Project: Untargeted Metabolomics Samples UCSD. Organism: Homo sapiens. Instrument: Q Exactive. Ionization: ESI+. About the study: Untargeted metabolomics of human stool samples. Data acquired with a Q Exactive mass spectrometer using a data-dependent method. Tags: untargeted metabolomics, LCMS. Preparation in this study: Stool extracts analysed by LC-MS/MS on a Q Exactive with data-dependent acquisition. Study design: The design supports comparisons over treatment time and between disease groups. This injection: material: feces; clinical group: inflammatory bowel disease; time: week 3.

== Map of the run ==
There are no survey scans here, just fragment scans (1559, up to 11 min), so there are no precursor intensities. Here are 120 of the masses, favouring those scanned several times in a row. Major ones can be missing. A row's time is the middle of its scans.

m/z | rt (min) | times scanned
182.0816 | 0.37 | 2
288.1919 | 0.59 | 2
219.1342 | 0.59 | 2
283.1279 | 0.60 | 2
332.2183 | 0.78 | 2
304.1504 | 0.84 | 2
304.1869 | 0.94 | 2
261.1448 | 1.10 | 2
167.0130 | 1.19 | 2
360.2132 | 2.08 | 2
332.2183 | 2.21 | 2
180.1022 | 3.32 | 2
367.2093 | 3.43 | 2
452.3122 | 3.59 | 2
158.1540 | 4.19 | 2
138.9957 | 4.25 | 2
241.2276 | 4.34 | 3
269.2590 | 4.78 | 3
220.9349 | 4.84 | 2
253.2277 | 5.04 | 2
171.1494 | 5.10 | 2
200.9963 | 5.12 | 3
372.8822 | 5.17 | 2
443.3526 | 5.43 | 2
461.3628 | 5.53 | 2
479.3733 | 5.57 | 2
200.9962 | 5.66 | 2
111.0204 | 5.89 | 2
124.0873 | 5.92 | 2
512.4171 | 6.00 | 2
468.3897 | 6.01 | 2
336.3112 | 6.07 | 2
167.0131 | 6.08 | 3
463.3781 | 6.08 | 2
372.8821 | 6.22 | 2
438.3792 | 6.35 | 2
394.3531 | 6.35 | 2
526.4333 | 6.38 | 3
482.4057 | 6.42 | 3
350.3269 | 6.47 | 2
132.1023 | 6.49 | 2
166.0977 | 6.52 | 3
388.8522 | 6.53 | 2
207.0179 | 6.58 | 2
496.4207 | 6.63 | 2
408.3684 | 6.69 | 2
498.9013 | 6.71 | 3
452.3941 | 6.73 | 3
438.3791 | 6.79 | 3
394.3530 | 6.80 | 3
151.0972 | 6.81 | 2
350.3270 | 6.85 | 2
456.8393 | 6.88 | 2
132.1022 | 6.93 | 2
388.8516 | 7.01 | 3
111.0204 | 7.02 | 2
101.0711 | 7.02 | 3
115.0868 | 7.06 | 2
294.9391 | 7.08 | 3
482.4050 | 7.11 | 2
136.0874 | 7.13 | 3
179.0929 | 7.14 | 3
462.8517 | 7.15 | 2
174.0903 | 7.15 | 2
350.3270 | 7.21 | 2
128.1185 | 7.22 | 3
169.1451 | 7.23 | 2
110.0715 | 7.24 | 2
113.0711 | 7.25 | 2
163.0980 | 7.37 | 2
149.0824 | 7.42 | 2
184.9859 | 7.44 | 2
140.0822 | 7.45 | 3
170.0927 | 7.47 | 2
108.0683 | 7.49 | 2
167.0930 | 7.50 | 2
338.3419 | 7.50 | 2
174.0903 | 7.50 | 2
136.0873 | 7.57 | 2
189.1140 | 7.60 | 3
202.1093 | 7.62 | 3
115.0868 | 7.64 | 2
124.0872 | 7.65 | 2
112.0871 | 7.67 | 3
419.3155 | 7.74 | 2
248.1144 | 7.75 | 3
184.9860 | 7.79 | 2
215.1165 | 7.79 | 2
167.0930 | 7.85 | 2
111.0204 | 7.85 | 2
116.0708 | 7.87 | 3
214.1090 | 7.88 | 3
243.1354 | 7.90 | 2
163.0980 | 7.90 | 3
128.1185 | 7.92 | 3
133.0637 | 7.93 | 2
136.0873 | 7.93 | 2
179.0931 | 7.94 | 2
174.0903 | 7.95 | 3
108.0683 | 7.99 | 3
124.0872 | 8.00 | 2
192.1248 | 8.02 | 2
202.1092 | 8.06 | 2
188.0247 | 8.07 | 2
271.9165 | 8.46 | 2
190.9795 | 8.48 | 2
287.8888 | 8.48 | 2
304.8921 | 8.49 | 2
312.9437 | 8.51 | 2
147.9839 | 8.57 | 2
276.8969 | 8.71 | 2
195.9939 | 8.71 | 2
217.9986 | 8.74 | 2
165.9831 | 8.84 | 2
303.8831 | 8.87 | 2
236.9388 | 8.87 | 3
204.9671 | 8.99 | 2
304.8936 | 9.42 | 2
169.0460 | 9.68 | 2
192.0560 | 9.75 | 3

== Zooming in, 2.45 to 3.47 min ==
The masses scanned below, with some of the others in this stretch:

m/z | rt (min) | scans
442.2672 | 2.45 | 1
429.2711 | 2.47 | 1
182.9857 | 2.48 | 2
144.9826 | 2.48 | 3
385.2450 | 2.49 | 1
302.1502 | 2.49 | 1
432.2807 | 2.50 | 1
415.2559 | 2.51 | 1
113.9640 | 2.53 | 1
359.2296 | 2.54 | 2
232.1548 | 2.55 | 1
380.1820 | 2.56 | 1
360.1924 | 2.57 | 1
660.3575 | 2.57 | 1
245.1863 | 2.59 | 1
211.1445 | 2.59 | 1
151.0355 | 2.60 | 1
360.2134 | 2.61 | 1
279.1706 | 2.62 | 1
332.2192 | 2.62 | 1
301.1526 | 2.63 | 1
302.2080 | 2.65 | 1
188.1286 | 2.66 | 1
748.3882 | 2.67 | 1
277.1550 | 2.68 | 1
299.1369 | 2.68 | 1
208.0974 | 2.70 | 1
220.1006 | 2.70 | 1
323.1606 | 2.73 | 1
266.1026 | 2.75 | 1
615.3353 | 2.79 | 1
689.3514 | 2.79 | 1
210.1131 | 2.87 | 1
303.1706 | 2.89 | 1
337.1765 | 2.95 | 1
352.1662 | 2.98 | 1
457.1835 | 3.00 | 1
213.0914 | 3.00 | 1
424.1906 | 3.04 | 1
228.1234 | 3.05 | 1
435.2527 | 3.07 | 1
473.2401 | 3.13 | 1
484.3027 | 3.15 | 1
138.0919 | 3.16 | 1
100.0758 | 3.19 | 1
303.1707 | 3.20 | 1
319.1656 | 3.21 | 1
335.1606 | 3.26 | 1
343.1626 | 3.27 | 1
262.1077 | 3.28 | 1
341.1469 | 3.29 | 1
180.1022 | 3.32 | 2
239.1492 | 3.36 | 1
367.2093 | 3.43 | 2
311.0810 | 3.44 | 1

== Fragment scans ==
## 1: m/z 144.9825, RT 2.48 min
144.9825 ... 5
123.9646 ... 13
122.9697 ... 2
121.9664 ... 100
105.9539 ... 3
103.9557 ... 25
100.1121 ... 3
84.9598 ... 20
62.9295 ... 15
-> Reads as inorganic or metal-containing ion.

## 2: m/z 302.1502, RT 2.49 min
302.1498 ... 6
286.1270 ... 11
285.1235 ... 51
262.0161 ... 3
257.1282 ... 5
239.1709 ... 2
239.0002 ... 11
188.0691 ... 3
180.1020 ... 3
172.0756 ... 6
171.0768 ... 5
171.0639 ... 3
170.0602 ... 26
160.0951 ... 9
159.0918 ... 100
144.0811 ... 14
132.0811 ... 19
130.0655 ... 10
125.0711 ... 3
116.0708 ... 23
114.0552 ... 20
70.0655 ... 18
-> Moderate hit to trp-pro, NC(Cc1c[nH]c2ccccc12)C(=O)N1CCCC1C(=O)O; C16H19N3O3 as [M+H]+. The formula is firmer than the structure. Belongs to Organic acids and derivatives > Carboxylic acids and derivatives.
Peak formulas, by exact mass:
- m/z 302.1498 precursor
- m/z 285.1235 C16H17N2O3+
- m/z 257.1282 C15H17N2O2+
- m/z 170.0602 C11H8NO+
- m/z 159.0918 C10H11N2+
- m/z 144.0811 C10H10N+
- m/z 132.0811 C9H10N+

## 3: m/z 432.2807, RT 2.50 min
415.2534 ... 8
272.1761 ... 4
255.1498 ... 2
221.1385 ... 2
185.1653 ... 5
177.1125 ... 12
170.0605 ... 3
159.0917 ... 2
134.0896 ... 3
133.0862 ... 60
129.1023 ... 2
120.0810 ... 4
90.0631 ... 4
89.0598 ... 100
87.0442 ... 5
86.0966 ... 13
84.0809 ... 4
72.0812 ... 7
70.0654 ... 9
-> [M+NH4]+ of C18H38O10, probably Nonaethylene glycol, OCCOCCOCCOCCOCCOCCOCCOCCOCCO. Class: Organooxygen compounds.
Chance of each structure for C18H38O10 [M+NH4]+:
- Nonaethylene glycol, OCCOCCOCCOCCOCCOCCOCCOCCOCCO (0.84)
- other (0.16)
Peak formulas, by exact mass:
- m/z 415.2534 C18H39O10+
- m/z 177.1125 C8H17O4+ (piece *CCOCCOCCOCCO)
- m/z 133.0862 C6H13O3+ (piece *CCOCCOCCO)
- m/z 89.0598 C4H9O2+ (piece *CCOCCO)
- m/z 87.0442 C4H7O2+

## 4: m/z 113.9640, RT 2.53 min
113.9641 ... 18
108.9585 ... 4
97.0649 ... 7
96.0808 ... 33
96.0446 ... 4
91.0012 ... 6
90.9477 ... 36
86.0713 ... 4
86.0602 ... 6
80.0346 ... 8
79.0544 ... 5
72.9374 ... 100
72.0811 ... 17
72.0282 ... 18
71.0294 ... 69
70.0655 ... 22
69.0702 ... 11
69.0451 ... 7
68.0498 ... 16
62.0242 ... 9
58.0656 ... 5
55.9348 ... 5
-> Reads as iron adduct ion (FeC2H4NO+). This scan alone may not settle the call.

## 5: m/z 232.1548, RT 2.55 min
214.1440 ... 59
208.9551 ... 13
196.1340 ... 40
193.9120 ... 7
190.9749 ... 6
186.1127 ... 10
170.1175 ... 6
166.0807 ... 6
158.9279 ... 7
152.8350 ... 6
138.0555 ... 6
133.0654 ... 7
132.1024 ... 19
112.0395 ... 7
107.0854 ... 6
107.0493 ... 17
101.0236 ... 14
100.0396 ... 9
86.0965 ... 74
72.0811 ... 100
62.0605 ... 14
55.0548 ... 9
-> Composition C11H22NO4+; not identified further.
Peak formulas, by exact mass:
- m/z 214.1440 C11H20NO3+
- m/z 196.1340 C11H18NO2+
- m/z 186.1127 C9H16NO3+
- m/z 170.1175 C9H16NO2+
- m/z 133.0654 C9H9O+
- m/z 132.1024 C6H14NO2+
- m/z 112.0395 C5H6NO2+
- m/z 107.0854 C8H11+
- m/z 107.0493 C7H7O+
- m/z 101.0236 C4H5O3+
- m/z 100.0396 C4H6NO2+
- m/z 86.0965 C5H12N+
- m/z 72.0811 C4H10N+
- m/z 62.0605 C2H8NO+
- m/z 55.0548 C4H7+

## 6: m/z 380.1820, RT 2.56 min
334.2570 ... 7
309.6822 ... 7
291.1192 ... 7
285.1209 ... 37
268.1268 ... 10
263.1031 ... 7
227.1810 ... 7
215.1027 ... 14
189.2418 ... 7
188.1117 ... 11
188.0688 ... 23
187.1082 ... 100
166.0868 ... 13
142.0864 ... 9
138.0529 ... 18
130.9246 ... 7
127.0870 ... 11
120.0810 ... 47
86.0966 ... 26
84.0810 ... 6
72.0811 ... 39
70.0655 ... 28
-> Tentatively Asp-Val-Phe, CC(C)C(NC(=O)C(N)CC(=O)O)C(=O)NC(Cc1ccccc1)C(=O)O or a related isomer (C18H25N3O6, [M+H]+).
Chance of each structure for C18H25N3O6 [M+H]+:
- Asp-Val-Phe, CC(C)C(NC(=O)C(N)CC(=O)O)C(=O)NC(Cc1ccccc1)C(=O)O (0.18)
- other (0.82)
Peak formulas, by exact mass:
- m/z 285.1209 C13H19NO6+•
- m/z 263.1031 C13H15N2O4+
- m/z 215.1027 C9H15N2O4+
- m/z 187.1082 C8H15N2O3+
- m/z 166.0868 C9H12NO2+
- m/z 142.0864 C7H12NO2+
- m/z 127.0870 C6H11N2O+
- m/z 120.0810 C8H10N+
- m/z 86.0966 C5H12N+
- m/z 84.0810 C5H10N+
- m/z 72.0811 C4H10N+
- m/z 70.0655 C4H8N+

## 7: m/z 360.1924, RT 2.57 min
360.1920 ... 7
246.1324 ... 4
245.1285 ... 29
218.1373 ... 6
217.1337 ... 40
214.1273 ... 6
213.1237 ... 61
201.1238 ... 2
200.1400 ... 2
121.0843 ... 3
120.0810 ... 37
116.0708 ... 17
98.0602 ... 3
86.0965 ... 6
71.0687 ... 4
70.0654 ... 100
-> Likely Phe-Pro-Pro, NC(Cc1ccccc1)C(=O)N1CCCC1C(=O)N1CCCC1C(=O)O or a close isomer (C19H25N3O4, [M+H]+). Class: Polypeptides.
Peak formulas, by exact mass:
- m/z 360.1920 precursor
- m/z 245.1285 C14H17N2O2+
- m/z 217.1337 C13H17N2O+
- m/z 213.1237 C10H17N2O3+
- m/z 120.0810 C8H10N+
- m/z 116.0708 C5H10NO2+
- m/z 86.0965 C5H12N+
- m/z 70.0654 C4H8N+

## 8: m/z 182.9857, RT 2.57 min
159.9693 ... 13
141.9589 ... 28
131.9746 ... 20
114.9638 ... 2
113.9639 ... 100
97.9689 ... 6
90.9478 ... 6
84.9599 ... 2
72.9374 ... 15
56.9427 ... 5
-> Reads as inorganic or metal-containing ion.

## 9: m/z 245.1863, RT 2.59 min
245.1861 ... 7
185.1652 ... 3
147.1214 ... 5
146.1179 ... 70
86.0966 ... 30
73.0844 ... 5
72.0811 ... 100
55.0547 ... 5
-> Likely formula C12H24N2O3 ([M+H]+, ion C12H25N2O3+). Class: Carboxylic acids and derivatives.
Peak formulas, by exact mass:
- m/z 245.1861 precursor
- m/z 146.1179 C7H16NO2+
- m/z 86.0966 C5H12N+
- m/z 72.0811 C4H10N+
- m/z 55.0547 C4H7+

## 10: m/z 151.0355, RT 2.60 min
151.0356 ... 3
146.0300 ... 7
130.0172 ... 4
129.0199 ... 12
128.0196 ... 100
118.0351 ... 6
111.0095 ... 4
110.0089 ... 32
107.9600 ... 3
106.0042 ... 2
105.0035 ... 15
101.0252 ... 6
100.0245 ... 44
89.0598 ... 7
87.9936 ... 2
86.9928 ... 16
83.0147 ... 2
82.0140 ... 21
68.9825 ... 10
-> Reads as magnesium adduct ion (MgC5H7N2O2+).

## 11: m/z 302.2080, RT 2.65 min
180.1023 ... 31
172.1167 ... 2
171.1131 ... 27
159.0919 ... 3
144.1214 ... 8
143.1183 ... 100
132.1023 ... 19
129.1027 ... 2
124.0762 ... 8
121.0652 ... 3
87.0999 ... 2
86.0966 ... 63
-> Likely formula C14H27N3O4 ([M+H]+, ion C14H28N3O4+).
Chance of each structure for C14H27N3O4 [M+H]+:
- Gly-Ile-Ile, CCC(C)C(NC(=O)C(NC(=O)CN)C(C)CC)C(=O)O (0.17)
- Gly-Leu-Ile, CCC(C)C(NC(=O)C(CC(C)C)NC(=O)CN)C(=O)O (0.05)
- Gly-Ile-Leu, CCC(C)C(NC(=O)CN)C(=O)NC(CC(C)C)C(=O)O (0.04)
- other (0.74)
Peak formulas, by exact mass:
- m/z 171.1131 C8H15N2O2+
- m/z 143.1183 C7H15N2O+
- m/z 132.1023 C6H14NO2+
- m/z 124.0762 C7H10NO+
- m/z 86.0966 C5H12N+

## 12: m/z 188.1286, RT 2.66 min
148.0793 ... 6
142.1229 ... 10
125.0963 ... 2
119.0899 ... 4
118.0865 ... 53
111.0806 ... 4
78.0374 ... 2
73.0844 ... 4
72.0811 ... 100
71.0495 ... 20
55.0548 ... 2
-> Likely formula C9H17NO3 ([M+H]+, ion C9H18NO3+). Class: Carboxylic acids and derivatives.
Chance of each structure for C9H17NO3 [M+H]+:
- 2-(butanoylamino)pentanoic acid, CCCC(=O)NC(CCC)C(=O)O (0.06)
- 3-methyl-2-(2-methylpropanoylamino)butanoic acid, CC(C)C(=O)NC(C(=O)O)C(C)C (0.06)
- Val-C4:0, CCCC(=O)NC(C(=O)O)C(C)C (in silico) (0.04)
- other (0.84)
Peak formulas, by exact mass:
- m/z 142.1229 C8H16NO+
- m/z 118.0865 C5H12NO2+
- m/z 111.0806 C7H11O+
- m/z 72.0811 C4H10N+
- m/z 71.0495 C4H7O+

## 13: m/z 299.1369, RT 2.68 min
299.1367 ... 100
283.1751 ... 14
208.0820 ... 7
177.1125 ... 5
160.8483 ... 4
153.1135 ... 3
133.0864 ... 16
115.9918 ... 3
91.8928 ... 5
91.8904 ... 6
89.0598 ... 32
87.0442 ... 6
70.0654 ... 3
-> By mass alone: 153.1135 C7H13N4+, 133.0864 C6H13O3+, 89.0598 C4H9O2+, 87.0442 C4H7O2+, 70.0654 C4H8N+. Often a marker: 133.0864 (polyethylene glycol unit), 89.0598 (polyethylene glycol unit); isomers are possible. No confident formula. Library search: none.

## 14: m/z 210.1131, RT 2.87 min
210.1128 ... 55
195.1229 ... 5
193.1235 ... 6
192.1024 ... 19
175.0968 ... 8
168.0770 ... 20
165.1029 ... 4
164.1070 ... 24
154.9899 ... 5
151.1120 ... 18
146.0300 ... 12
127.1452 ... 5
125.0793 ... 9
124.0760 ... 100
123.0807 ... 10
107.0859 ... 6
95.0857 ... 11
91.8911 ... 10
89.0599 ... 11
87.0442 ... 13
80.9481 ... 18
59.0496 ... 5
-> Composition C11H16NO3+; not identified further.
Peak formulas, by exact mass:
- m/z 210.1128 precursor
- m/z 192.1024 C11H14NO2+
- m/z 164.1070 C10H14NO+
- m/z 151.1120 C10H15O+
- m/z 124.0760 C7H10NO+
- m/z 123.0807 C8H11O+
- m/z 107.0859 C8H11+
- m/z 95.0857 C7H11+
- m/z 87.0442 C4H7O2+
- m/z 59.0496 C3H7O+

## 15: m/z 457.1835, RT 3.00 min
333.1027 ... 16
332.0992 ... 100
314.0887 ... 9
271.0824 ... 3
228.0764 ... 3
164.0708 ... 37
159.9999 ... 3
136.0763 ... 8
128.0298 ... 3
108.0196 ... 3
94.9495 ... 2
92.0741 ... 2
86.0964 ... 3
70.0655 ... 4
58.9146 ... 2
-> By mass alone: 136.0763 C8H10NO+. No confident formula. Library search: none.

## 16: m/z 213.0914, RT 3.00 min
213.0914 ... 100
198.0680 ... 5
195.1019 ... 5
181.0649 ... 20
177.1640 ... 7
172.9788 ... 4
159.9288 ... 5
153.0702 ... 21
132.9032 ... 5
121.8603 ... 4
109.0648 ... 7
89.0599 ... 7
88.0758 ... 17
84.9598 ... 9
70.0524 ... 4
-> Likely formula C14H12O2 ([M+H]+, ion C14H13O2+).

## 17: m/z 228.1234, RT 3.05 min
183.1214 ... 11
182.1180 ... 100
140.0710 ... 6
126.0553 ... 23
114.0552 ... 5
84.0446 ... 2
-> Likely formula C11H17NO4 ([M+H]+, ion C11H18NO4+). Class: Carboxylic acids and derivatives.
Chance of each structure for C11H17NO4 [M+H]+:
- 2-(2,6-dioxopiperidin-1-yl)-4-methylpentanoic acid, CC(C)CC(C(=O)O)N1C(=O)CCCC1=O (0.15)
- 2-(2,6-dioxopiperidin-1-yl)-3-methylpentanoic acid, CCC(C)C(C(=O)O)N1C(=O)CCCC1=O (0.14)
- 2-(2,6-dioxopiperidin-1-yl)hexanoic acid, CCCCC(C(=O)O)N1C(=O)CCCC1=O (0.08)
- other (0.63)
Peak formulas, by exact mass:
- m/z 182.1180 C10H16NO2+
- m/z 140.0710 C7H10NO2+
- m/z 126.0553 C6H8NO2+
- m/z 114.0552 C5H8NO2+

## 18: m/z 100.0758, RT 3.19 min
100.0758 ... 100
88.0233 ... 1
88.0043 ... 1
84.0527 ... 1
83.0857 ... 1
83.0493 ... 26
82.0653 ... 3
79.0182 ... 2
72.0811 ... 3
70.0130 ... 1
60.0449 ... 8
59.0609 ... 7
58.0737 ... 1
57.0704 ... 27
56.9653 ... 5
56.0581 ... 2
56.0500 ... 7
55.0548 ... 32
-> Composition C5H10NO+; not identified further.
Peak formulas, by exact mass:
- m/z 100.0758 precursor
- m/z 83.0493 C5H7O+
- m/z 82.0653 C5H8N+
- m/z 72.0811 C4H10N+
- m/z 60.0449 C2H6NO+
- m/z 57.0704 C4H9+
- m/z 56.0500 C3H6N+
- m/z 55.0548 C4H7+

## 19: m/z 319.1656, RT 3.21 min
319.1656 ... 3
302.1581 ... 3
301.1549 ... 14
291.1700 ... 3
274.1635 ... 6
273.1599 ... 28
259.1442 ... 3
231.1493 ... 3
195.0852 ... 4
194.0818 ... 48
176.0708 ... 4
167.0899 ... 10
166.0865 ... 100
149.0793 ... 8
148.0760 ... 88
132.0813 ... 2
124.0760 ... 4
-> Likely formula C17H22N2O4 ([M+H]+, ion C17H23N2O4+).
Peak formulas, by exact mass:
- m/z 319.1656 precursor
- m/z 301.1549 C17H21N2O3+
- m/z 273.1599 C16H21N2O2+
- m/z 194.0818 C10H12NO3+
- m/z 166.0865 C9H12NO2+
- m/z 148.0760 C9H10NO+

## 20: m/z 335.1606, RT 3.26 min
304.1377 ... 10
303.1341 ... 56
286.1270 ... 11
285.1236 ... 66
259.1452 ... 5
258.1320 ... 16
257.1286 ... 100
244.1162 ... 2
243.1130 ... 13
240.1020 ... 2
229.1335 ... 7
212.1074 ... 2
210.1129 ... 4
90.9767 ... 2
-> Likely formula C17H22N2O5 ([M+H]+, ion C17H23N2O5+).
Peak formulas, by exact mass:
- m/z 303.1341 C16H19N2O4+
- m/z 285.1236 C16H17N2O3+
- m/z 259.1452 C15H19N2O2+
- m/z 257.1286 C15H17N2O2+
- m/z 243.1130 C14H15N2O2+
- m/z 229.1335 C14H17N2O+

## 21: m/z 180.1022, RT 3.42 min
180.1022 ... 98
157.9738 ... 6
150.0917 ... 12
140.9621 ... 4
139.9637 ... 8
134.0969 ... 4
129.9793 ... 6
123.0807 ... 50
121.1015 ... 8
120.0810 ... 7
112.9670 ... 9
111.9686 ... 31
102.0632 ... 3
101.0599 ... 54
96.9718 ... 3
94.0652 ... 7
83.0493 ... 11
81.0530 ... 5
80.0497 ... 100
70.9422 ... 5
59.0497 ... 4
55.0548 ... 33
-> Composition C10H14NO2+; not identified further.
Peak formulas, by exact mass:
- m/z 180.1022 precursor
- m/z 150.0917 C9H12NO+
- m/z 134.0969 C9H12N+
- m/z 123.0807 C8H11O+
- m/z 121.1015 C9H13+
- m/z 120.0810 C8H10N+
- m/z 101.0599 C5H9O2+
- m/z 94.0652 C6H8N+
- m/z 83.0493 C5H7O+
- m/z 80.0497 C5H6N+
- m/z 55.0548 C4H7+

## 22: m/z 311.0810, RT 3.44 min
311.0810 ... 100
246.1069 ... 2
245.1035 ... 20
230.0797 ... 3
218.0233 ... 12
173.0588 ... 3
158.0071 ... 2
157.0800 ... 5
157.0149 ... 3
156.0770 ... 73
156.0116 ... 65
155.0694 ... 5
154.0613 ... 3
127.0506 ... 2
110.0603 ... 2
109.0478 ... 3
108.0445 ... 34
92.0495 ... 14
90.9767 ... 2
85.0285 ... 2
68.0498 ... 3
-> [M+H]+ of Sulfadimethoxine (C12H14N4O4S); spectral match. COc1cc(NS(=O)(=O)c2ccc(N)cc2)nc(OC)n1 Ambiguous: Sulfadoxine (COc1ncnc(NS(=O)(=O)c2ccc(N)cc2)c1OC) fits too. Class: Benzene and substituted derivatives.
Peak formulas, by exact mass:
- m/z 311.0810 precursor
- m/z 245.1035 C12H13N4O2+
- m/z 218.0233 C6H8N3O4S+
- m/z 156.0770 C6H10N3O2+
- m/z 156.0116 C6H6NO2S+
- m/z 154.0613 C6H8N3O2+
- m/z 127.0506 C5H7N2O2+
- m/z 110.0603 C6H8NO+
- m/z 108.0445 C6H6NO+
- m/z 92.0495 C6H6N+

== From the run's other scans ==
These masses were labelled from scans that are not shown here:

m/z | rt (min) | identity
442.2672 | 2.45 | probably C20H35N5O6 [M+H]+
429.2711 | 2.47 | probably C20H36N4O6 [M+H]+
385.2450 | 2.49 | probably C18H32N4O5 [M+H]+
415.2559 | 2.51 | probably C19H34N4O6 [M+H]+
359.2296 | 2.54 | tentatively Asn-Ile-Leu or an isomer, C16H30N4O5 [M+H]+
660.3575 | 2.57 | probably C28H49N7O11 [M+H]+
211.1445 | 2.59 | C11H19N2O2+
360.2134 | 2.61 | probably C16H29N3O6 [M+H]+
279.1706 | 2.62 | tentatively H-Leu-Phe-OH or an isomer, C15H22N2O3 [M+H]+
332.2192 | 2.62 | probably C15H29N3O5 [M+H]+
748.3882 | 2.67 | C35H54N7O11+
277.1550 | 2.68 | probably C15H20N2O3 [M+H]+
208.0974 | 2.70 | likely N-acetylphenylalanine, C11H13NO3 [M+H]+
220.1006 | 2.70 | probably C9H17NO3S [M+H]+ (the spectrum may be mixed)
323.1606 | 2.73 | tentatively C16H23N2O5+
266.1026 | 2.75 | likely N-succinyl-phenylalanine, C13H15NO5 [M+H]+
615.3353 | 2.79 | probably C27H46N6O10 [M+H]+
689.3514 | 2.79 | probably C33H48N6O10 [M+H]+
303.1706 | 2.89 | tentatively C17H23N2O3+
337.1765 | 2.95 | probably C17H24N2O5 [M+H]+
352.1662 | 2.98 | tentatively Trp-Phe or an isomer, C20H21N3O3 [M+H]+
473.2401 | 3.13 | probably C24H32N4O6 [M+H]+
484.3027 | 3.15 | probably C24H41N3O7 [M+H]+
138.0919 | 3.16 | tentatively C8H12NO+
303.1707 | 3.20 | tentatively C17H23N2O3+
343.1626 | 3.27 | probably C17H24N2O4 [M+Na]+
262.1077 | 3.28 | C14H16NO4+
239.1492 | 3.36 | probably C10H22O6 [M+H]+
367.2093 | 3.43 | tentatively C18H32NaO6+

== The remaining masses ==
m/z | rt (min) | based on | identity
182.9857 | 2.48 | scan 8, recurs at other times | probably an inorganic or metal-containing ion (perhaps background, or a peak's tail)
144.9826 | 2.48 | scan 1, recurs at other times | probably an inorganic or metal-containing ion (perhaps background, or a peak's tail)
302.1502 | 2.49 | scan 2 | tentatively trp-pro or an isomer, C16H19N3O3 [M+H]+
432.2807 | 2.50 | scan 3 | likely Nonaethylene glycol, C18H38O10 [M+NH4]+, usually a lab contaminant
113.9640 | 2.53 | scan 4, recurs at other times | probably an iron adduct ion (perhaps background, or a peak's tail)
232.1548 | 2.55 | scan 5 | C11H22NO4+
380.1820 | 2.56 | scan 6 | tentatively Asp-Val-Phe or an isomer, C18H25N3O6 [M+H]+
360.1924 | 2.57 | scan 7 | likely Phe-Pro-Pro or an isomer, C19H25N3O4 [M+H]+
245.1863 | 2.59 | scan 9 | probably C12H24N2O3 [M+H]+
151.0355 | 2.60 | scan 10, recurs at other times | probably a magnesium adduct ion (perhaps background, or a peak's tail)
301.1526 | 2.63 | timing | probably [M+Na]+ of the molecule that gives 279.1706 (tentatively H-Leu-Phe-OH or an isomer)
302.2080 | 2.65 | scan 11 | probably C14H27N3O4 [M+H]+
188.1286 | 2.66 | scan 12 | probably C9H17NO3 [M+H]+
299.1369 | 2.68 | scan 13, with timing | probably [M+Na]+ of the molecule that gives 277.1550 (C15H20N2O3)
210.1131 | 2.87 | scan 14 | C11H16NO3+
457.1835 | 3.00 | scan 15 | unknown
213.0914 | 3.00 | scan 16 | probably C14H12O2 [M+H]+
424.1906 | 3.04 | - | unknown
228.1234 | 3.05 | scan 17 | probably C11H17NO4 [M+H]+
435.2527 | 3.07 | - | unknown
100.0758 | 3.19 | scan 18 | C5H10NO+
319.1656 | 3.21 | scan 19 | probably C17H22N2O4 [M+H]+
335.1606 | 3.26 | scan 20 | probably C17H22N2O5 [M+H]+
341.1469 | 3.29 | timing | probably [M+Na]+ of the molecule that gives 319.1656 (C17H22N2O4)
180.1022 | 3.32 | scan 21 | C10H14NO2+
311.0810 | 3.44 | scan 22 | putatively Sulfadimethoxine or an isomer, C12H14N4O4S [M+H]+, often an added standard

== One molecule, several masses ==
- At 2.62 min, 2 masses probably come from one molecule, tentatively H-Leu-Phe-OH or an isomer (C15H22N2O3): 279.1706 [M+H]+ and 301.1526 [M+Na]+.
- At 2.68 min, 2 masses probably come from one molecule, C15H20N2O3: 277.1550 [M+H]+ and 299.1369 [M+Na]+.
- At 3.21 min, 2 masses probably come from one molecule, C17H22N2O4: 319.1656 [M+H]+ and 341.1469 [M+Na]+.